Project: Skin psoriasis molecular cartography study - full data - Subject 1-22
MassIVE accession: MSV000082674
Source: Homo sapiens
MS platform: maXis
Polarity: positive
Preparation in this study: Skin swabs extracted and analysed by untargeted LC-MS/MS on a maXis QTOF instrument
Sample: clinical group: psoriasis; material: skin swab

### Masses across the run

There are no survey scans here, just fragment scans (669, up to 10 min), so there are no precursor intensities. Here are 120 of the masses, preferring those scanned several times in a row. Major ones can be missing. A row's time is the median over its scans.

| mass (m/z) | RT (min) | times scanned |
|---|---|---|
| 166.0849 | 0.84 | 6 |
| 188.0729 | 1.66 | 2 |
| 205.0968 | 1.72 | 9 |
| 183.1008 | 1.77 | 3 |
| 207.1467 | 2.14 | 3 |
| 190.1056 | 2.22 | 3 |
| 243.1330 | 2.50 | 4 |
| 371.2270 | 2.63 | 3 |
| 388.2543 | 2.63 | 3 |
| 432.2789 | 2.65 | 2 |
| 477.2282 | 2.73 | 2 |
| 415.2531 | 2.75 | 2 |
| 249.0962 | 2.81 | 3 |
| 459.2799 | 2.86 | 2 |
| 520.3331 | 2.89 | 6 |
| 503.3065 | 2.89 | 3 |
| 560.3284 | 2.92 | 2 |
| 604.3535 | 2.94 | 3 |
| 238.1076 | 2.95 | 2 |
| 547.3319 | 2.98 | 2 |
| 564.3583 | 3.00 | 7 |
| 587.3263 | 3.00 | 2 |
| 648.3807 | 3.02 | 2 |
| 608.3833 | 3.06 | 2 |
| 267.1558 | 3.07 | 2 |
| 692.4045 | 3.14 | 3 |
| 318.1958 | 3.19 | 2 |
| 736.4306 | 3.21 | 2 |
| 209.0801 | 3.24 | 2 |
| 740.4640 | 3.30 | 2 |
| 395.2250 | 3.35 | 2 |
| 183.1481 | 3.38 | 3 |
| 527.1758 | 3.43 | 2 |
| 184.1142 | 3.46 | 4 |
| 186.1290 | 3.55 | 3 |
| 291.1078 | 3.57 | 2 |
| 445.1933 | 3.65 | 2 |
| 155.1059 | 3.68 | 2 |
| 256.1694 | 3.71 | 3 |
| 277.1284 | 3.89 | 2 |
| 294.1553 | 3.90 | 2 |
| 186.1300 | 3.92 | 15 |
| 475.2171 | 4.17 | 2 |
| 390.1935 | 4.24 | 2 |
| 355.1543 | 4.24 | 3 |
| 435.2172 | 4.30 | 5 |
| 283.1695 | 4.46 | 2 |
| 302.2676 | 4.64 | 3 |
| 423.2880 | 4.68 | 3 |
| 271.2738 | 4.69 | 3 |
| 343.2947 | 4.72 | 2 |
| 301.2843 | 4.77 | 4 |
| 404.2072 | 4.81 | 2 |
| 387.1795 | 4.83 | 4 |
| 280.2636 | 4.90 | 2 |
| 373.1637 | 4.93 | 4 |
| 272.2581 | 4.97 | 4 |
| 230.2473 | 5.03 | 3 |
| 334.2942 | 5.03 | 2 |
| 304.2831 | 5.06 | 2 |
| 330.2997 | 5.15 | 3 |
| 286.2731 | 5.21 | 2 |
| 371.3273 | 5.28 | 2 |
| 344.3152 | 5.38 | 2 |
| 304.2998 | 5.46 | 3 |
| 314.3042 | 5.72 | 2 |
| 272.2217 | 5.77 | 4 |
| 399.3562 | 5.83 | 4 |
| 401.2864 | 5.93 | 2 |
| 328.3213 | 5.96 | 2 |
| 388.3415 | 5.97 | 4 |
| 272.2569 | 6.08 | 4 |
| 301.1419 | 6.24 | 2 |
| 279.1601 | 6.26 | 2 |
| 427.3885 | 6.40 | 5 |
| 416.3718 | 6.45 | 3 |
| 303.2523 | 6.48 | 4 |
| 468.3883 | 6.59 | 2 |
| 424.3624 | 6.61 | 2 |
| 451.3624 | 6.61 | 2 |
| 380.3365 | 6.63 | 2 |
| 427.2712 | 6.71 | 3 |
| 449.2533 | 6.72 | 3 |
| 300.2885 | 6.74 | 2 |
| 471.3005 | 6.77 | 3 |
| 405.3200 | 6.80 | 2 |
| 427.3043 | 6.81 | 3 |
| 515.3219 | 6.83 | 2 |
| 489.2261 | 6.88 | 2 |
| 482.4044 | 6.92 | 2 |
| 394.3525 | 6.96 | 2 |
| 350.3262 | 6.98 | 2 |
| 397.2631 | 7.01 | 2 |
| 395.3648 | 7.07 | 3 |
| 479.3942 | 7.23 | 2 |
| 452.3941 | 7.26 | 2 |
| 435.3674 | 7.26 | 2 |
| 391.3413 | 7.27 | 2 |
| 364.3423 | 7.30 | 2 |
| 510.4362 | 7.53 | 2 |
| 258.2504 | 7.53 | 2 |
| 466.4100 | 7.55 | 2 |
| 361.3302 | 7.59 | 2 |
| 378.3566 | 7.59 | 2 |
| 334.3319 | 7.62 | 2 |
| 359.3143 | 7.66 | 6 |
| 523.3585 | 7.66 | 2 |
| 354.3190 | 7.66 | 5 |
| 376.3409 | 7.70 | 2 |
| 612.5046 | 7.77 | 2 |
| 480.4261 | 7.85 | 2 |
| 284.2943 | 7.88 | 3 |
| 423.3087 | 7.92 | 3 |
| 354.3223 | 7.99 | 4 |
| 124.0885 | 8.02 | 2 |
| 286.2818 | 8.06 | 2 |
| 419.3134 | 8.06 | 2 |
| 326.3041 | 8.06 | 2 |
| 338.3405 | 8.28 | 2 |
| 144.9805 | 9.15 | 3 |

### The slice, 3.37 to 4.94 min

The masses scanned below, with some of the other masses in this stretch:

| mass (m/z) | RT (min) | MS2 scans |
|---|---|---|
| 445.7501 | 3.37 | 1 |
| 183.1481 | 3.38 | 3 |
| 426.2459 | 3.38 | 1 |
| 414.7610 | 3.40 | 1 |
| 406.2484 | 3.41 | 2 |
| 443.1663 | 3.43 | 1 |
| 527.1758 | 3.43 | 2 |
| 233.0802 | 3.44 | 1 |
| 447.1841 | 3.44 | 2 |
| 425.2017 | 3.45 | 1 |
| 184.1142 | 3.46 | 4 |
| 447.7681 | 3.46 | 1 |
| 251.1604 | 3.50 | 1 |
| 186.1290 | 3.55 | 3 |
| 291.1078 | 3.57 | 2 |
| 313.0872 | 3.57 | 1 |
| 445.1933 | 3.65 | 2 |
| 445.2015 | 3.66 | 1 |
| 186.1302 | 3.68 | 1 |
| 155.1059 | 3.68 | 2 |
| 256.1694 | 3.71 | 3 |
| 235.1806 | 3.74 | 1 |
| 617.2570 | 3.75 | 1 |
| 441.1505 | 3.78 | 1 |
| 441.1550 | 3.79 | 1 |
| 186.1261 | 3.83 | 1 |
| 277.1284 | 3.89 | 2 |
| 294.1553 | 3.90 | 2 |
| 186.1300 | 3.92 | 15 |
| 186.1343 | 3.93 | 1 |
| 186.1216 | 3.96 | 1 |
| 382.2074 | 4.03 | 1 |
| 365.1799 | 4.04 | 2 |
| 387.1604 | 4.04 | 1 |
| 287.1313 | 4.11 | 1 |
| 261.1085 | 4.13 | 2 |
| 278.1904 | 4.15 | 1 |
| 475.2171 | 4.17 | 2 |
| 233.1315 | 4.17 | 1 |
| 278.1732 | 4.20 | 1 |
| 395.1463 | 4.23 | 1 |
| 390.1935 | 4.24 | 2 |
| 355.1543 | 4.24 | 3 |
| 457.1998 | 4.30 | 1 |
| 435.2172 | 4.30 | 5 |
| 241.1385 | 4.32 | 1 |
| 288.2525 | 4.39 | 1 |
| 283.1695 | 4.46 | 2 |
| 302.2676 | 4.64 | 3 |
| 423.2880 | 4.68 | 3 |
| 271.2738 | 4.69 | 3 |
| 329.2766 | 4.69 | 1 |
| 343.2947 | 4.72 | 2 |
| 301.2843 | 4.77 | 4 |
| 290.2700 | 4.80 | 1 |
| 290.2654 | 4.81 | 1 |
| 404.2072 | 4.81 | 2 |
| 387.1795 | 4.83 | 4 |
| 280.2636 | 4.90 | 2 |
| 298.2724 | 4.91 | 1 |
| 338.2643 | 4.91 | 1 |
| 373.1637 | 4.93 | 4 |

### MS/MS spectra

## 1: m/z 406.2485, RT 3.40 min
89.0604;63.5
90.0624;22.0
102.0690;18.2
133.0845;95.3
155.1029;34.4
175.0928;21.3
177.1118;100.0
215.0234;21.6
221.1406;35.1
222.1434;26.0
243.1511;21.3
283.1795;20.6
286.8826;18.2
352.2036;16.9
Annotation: Fragments with one fitting formula: 89.0604 C4H9O2+. Often a marker: 89.0604 (polyethylene glycol unit); isomers are possible.

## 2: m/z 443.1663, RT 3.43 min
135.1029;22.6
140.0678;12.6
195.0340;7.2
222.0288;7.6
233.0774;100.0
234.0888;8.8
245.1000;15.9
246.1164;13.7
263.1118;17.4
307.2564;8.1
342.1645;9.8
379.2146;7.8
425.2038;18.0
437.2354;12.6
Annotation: Tentative composition C22H28NaO8+.
Annotated peaks:
- 233.0774: C11H14NaO4+

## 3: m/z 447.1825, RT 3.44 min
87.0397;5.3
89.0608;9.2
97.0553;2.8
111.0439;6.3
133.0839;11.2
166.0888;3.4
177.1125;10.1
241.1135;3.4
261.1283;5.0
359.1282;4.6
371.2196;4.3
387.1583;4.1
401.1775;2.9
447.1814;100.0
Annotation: Losses from the precursor: CH2O2 to 401.1775. Fragments with one fitting formula: 89.0608 C4H9O2+. Often a marker: 89.0608 (polyethylene glycol unit); isomers are possible.

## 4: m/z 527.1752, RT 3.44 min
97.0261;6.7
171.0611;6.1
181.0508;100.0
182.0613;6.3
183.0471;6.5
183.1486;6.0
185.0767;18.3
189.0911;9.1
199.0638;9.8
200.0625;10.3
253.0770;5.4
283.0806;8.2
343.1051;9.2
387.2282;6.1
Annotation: Tentative composition C24H31O13+. A better scan would help confirm this.

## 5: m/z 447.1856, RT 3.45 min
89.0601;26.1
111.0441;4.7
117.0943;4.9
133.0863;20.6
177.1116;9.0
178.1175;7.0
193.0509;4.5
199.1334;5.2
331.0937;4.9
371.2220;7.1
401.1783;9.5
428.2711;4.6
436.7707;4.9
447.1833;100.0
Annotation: Tentative composition C20H31O11+.
Structure candidates for C20H30O11 [M+H]+, most likely first:
- O=C(OCCO)c1ccc(C(=O)OCCO)c(OCCOCCOCCOCCO)c1: 12%
- not listed: 88%
Annotated peaks:
- 447.1833: precursor
- 401.1783: C19H29O9+ loss of CH2O2
- 199.1334: C11H19O3+
- 193.0509: C10H9O4+
- 177.1116: C8H17O4+
- 133.0863: C6H13O3+
- 111.0441: C6H7O2+
- 89.0601: C4H9O2+

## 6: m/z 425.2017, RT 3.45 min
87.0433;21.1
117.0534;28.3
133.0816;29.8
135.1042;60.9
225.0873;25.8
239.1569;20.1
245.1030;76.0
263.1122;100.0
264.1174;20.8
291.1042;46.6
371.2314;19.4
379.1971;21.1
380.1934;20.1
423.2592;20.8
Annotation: Tentative composition C18H33O11+. A better scan would help confirm this. Much of the strong signal is not assigned to this ion.

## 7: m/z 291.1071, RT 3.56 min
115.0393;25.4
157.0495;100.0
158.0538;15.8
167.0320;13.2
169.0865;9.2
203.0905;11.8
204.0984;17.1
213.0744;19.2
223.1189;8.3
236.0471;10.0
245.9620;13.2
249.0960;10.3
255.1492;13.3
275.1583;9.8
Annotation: Tentative composition C12H19O8+.
Annotated peaks:
- 249.0960: C10H17O7+ loss of C2H2O
- 213.0744: C10H13O5+ loss of C2H6O3
- 203.0905: C9H15O5+ loss of C3H4O3
- 169.0865: C9H13O3+
- 157.0495: C7H9O4+
- 115.0393: C5H7O3+

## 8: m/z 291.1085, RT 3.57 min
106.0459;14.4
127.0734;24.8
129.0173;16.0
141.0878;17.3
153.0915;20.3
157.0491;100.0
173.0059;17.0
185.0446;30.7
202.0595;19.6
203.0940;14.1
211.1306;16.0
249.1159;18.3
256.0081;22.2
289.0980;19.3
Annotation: Tentative composition C12H19O8+. A better scan would help confirm this. Much of the strong signal is not assigned to this ion.

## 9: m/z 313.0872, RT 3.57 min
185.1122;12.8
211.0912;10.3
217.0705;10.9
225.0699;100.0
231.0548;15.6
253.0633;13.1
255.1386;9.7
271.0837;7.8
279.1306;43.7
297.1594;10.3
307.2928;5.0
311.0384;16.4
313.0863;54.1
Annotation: Tentative composition C12H18NaO8+. A better scan would help confirm this. Much of the strong signal is not assigned to this ion.

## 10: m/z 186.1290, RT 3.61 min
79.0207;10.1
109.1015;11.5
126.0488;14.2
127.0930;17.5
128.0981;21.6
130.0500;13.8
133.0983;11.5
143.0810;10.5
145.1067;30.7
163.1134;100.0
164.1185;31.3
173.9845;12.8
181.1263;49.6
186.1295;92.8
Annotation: Unassigned.

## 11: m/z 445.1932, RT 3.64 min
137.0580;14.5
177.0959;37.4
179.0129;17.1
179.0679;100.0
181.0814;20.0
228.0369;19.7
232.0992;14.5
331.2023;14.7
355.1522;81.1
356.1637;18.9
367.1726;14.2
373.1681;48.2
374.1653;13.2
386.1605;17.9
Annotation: Tentative composition C23H29N2O7+. A better scan would help confirm this.

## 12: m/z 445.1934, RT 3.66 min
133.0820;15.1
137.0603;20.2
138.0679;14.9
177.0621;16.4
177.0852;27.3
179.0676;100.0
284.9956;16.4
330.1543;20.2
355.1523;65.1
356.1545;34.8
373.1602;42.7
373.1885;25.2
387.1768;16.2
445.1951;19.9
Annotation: Tentative composition C23H29N2O7+. A better scan would help confirm this.

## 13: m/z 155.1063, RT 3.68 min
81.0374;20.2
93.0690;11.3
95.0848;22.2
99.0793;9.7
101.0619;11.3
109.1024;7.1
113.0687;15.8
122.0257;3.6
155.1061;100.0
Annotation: Ion formula C9H15O2+; adduct and structure open.

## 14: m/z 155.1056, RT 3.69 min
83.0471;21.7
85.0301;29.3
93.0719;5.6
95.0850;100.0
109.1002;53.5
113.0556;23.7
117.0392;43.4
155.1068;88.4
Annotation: Likely formula C9H14O2 ([M+H]+, ion C9H15O2+).
Annotated peaks:
- 155.1068: precursor
- 109.1002: C8H13+ loss of CH2O2
- 95.0850: C7H11+ loss of C2H4O2

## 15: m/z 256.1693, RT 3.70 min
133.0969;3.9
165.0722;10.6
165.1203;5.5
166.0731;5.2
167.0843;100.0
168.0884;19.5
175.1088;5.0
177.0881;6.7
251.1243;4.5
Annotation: Ion formula C17H22NO+; adduct and structure open. A better scan would help confirm this.
Annotated peaks:
- 167.0843: C13H11+ loss of C4H11NO

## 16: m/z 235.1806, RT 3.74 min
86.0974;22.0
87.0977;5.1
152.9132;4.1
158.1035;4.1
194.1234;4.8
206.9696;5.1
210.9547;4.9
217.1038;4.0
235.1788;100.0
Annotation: Likely formula C14H22N2O ([M+H]+, ion C14H23N2O+).

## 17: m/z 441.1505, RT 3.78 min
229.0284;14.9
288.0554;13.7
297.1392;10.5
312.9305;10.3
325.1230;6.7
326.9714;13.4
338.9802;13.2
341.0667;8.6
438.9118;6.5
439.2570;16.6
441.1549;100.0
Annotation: Tentative composition C22H26NaO8+. A better scan would help confirm this.

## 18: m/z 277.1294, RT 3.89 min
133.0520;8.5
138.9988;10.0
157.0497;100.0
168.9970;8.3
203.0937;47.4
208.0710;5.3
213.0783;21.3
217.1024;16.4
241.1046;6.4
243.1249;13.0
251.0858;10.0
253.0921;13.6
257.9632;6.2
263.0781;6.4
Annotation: Ion formula C12H21O7+; adduct and structure open. A better scan would help confirm this.

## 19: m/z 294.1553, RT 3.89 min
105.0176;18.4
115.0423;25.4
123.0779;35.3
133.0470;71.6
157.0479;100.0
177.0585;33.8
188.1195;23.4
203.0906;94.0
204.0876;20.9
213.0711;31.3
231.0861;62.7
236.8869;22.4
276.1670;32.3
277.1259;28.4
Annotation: Ion formula C12H24NO7+; adduct and structure open. Much of the strong signal is not assigned to this ion.

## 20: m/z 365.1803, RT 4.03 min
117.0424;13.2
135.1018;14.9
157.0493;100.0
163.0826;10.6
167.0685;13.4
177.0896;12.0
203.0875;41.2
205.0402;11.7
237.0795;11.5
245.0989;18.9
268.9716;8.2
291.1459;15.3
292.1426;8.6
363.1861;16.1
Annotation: Ion formula C16H29O9+; adduct and structure open. A better scan would help confirm this.

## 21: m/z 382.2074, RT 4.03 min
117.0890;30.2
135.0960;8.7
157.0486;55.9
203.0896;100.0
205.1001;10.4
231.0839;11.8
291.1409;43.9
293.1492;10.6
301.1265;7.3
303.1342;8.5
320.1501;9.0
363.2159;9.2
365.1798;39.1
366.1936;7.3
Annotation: Ion formula C16H32NO9+; adduct and structure open. A better scan would help confirm this.

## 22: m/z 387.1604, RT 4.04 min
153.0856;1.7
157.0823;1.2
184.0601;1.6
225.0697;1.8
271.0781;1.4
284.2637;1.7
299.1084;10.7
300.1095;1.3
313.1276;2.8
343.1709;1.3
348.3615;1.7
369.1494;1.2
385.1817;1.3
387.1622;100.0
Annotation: Likely formula C16H28O9 ([M+Na]+, ion C16H28NaO9+). A better scan would help confirm this.
Structure candidates for C16H28O9 [M+Na]+, most likely first:
- CCOCCOCCOC(=O)CC(O)(CC(=O)OCC)C(=O)OCC (in silico): 12%
- not listed: 88%
Annotated peaks:
- 387.1622: precursor
- 369.1494: C16H26NaO8+ loss of H2O
- 343.1709: C15H28NaO7+ loss of CO2
- 299.1084: C12H20NaO7+ loss of C4H8O2
- 271.0781: C10H16NaO7+
- 157.0823: C6H14NaO3+

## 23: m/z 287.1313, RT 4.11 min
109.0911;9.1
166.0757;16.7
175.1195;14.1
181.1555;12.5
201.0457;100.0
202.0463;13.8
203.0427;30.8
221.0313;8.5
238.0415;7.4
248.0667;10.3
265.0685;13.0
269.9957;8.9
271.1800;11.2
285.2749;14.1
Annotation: Ion formula C17H20ClN2+; adduct and structure open. A better scan would help confirm this. Much of the strong signal is not assigned to this ion.

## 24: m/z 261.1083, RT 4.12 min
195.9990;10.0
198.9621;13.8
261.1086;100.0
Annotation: Tentative composition C13H18NaO4+. A better scan would help confirm this.

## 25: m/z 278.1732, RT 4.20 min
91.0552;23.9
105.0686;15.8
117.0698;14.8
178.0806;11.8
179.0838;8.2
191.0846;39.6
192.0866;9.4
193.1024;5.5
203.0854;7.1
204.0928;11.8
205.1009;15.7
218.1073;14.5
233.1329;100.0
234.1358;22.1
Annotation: Fragments with one fitting formula: 117.0698 C9H9+.

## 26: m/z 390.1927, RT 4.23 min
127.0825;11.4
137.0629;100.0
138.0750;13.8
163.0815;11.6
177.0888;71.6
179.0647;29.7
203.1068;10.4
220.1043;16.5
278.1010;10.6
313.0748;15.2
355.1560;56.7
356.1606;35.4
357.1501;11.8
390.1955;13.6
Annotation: Likely formula C21H24O6 ([M+NH4]+, ion C21H28NO6+). Much of the strong signal is not assigned to this ion.

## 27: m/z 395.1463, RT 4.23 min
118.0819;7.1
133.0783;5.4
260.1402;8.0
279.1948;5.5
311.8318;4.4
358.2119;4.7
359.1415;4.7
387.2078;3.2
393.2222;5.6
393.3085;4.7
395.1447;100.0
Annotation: Comes out with scan 26, and the two masses fit one molecule, C21H24O6, as [M+NH4]+ there and [M+Na]+ here. That would make the ion C21H24NaO6+.

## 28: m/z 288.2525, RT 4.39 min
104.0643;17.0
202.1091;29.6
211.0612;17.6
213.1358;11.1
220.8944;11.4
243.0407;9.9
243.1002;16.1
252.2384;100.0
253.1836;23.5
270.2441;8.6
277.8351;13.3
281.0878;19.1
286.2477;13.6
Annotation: Tentative composition C16H34NO3+. Much of the strong signal is not assigned to this ion.

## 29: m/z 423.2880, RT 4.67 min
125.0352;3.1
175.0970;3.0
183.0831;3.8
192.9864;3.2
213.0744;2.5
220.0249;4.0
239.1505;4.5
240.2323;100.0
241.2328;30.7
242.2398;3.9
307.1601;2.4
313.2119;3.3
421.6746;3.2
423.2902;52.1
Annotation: Likely CCCCCCCCCCCC(=O)NCCC[N+](C)(C)CC(O)CS(=O)(=O)[O-] or a close isomer (C20H42N2O5S, [M+H]+). Likely class: Fatty Acyls.
Annotated peaks:
- 423.2902: precursor
- 240.2323: C15H30NO+

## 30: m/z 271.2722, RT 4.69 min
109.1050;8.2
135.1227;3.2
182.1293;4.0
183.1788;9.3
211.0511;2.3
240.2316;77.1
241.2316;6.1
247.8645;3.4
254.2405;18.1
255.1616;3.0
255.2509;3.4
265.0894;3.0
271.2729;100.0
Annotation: [M+H]+ of C16H34N2O; a weak lead is putrescine-C12:0, CCCCCCCCCCCC(=O)NCCCCN or something close to it. A better scan would help confirm this.
Annotated peaks:
- 271.2729: precursor
- 240.2316: C15H30NO+ loss of CH5N

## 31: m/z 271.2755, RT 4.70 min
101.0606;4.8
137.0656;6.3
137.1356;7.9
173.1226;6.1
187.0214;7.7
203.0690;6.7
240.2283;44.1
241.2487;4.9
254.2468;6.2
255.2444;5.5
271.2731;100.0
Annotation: Tentative composition C16H35N2O+. A better scan would help confirm this.

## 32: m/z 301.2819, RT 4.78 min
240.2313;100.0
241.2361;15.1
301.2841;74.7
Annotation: [M+H]+ of C17H36N2O2; a weak lead is lauramidopropyl dimethylamine oxide, CCCCCCCCCCCC(=O)NCCC[N+](C)(C)[O-] or something close to it. Likely class: Fatty Acyls.
Annotated peaks:
- 301.2841: precursor
- 240.2313: C15H30NO+ loss of C2H7NO

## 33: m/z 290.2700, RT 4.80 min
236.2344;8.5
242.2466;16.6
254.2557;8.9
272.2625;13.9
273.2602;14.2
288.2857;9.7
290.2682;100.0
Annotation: Tentative composition C16H36NO3+.

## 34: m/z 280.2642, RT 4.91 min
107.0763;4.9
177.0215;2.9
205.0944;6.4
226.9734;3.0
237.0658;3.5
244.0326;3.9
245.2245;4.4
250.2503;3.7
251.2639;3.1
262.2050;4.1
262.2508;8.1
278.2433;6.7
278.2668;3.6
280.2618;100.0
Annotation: Tentative composition C18H34NO+.

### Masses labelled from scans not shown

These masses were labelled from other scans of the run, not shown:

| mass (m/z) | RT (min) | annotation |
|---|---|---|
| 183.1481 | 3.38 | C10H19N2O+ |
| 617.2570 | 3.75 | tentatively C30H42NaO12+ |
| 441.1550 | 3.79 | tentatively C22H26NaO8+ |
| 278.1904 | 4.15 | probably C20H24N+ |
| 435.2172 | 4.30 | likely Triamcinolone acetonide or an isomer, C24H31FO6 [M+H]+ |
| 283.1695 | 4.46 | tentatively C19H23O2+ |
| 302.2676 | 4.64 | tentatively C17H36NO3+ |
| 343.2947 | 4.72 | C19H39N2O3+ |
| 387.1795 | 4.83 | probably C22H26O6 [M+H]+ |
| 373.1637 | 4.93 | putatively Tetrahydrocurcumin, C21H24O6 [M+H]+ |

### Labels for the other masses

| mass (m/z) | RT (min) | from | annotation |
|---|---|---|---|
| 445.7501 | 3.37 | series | probably an ethoxylated polymer, in a series with steps of C2H4O |
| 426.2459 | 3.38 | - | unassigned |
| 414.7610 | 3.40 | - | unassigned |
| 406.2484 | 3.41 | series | probably an ethoxylated polymer, in a series with steps of C2H4O |
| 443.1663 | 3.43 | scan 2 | tentatively C22H28NaO8+ |
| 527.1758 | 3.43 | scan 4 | tentatively C24H31O13+ |
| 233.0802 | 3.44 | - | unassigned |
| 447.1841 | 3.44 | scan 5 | tentatively C20H31O11+ |
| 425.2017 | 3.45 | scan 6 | tentatively C18H33O11+ (the spectrum may be mixed) |
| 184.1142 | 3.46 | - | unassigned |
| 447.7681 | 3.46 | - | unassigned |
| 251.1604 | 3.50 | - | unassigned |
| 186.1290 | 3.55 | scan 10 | unassigned |
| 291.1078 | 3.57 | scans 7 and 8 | tentatively C12H19O8+ |
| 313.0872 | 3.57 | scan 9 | tentatively C12H18NaO8+ (the spectrum may be mixed) |
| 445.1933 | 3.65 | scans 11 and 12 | tentatively C23H29N2O7+ |
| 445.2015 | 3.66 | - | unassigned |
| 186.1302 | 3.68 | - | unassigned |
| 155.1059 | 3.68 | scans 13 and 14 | probably C9H14O2 [M+H]+ |
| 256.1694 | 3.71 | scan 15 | probably C17H22NO+ |
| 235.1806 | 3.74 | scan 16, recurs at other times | probably C14H22N2O [M+H]+ (perhaps background, or a peak's tail) |
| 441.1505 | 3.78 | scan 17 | tentatively C22H26NaO8+ |
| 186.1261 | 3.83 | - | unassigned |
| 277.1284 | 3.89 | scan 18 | probably C12H21O7+ |
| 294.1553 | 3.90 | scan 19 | probably C12H24NO7+ (the spectrum may be mixed) |
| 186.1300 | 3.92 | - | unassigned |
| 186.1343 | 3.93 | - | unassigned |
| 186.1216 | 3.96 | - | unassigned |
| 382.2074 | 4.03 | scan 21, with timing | probably [M+NH4]+ of the molecule that gives 387.1604 (C16H28O9) |
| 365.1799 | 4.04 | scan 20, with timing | probably [M+H]+ of the molecule that gives 387.1604 (C16H28O9) |
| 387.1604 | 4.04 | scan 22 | probably C16H28O9 [M+Na]+ |
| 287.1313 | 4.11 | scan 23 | probably C17H20ClN2+ (the spectrum may be mixed) |
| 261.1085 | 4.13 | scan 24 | tentatively C13H18NaO4+ |
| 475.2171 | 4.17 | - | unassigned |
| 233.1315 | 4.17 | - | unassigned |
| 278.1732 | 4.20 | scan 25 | unassigned |
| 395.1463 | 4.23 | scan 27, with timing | probably [M+Na]+ of the molecule that gives 390.1935 (C21H24O6) |
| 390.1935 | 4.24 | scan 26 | probably C21H24O6 [M+NH4]+ (the spectrum may be mixed) |
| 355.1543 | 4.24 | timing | probably [M+H-H2O]+ of the molecule that gives 390.1935 (C21H24O6) |
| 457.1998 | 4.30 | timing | probably [M+Na]+ of the molecule that gives 435.2172 (likely Triamcinolone acetonide or an isomer) |
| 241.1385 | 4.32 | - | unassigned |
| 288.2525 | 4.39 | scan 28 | tentatively C16H34NO3+ (the spectrum may be mixed) |
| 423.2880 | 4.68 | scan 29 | likely CCCCCCCCCCCC(=O)NCCC[N+](C)(C)CC(O)CS(=O)(=O)[O-] or an isomer, C20H42N2O5S [M+H]+, usually a lab contaminant |
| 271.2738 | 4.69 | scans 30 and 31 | tentatively putrescine-C12:0 or an isomer, C16H34N2O [M+H]+ |
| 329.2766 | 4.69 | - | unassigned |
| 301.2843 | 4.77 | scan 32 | tentatively lauramidopropyl dimethylamine oxide or an isomer, C17H36N2O2 [M+H]+, usually a lab contaminant |
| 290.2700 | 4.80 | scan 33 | tentatively C16H36NO3+ |
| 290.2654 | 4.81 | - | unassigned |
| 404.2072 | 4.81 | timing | probably [M+NH4]+ of the molecule that gives 387.1795 (C22H26O6) |
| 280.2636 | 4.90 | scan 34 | tentatively C18H34NO+ |
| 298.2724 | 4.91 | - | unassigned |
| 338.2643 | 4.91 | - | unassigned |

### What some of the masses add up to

- At 4.04 min, 3 masses probably come from one molecule, C16H28O9: 387.1604 [M+Na]+, 365.1799 [M+H]+ and 382.2074 [M+NH4]+.
- At 4.24 min, 3 masses probably come from one molecule, C21H24O6: 390.1935 [M+NH4]+, 395.1463 [M+Na]+ and 355.1543 [M+H-H2O]+.
- At 4.30 min, 2 masses probably come from one molecule, likely Triamcinolone acetonide or an isomer (C24H31FO6): 435.2172 [M+H]+ and 457.1998 [M+Na]+.
- At 4.83 min, 2 masses probably come from one molecule, C22H26O6: 387.1795 [M+H]+ and 404.2072 [M+NH4]+.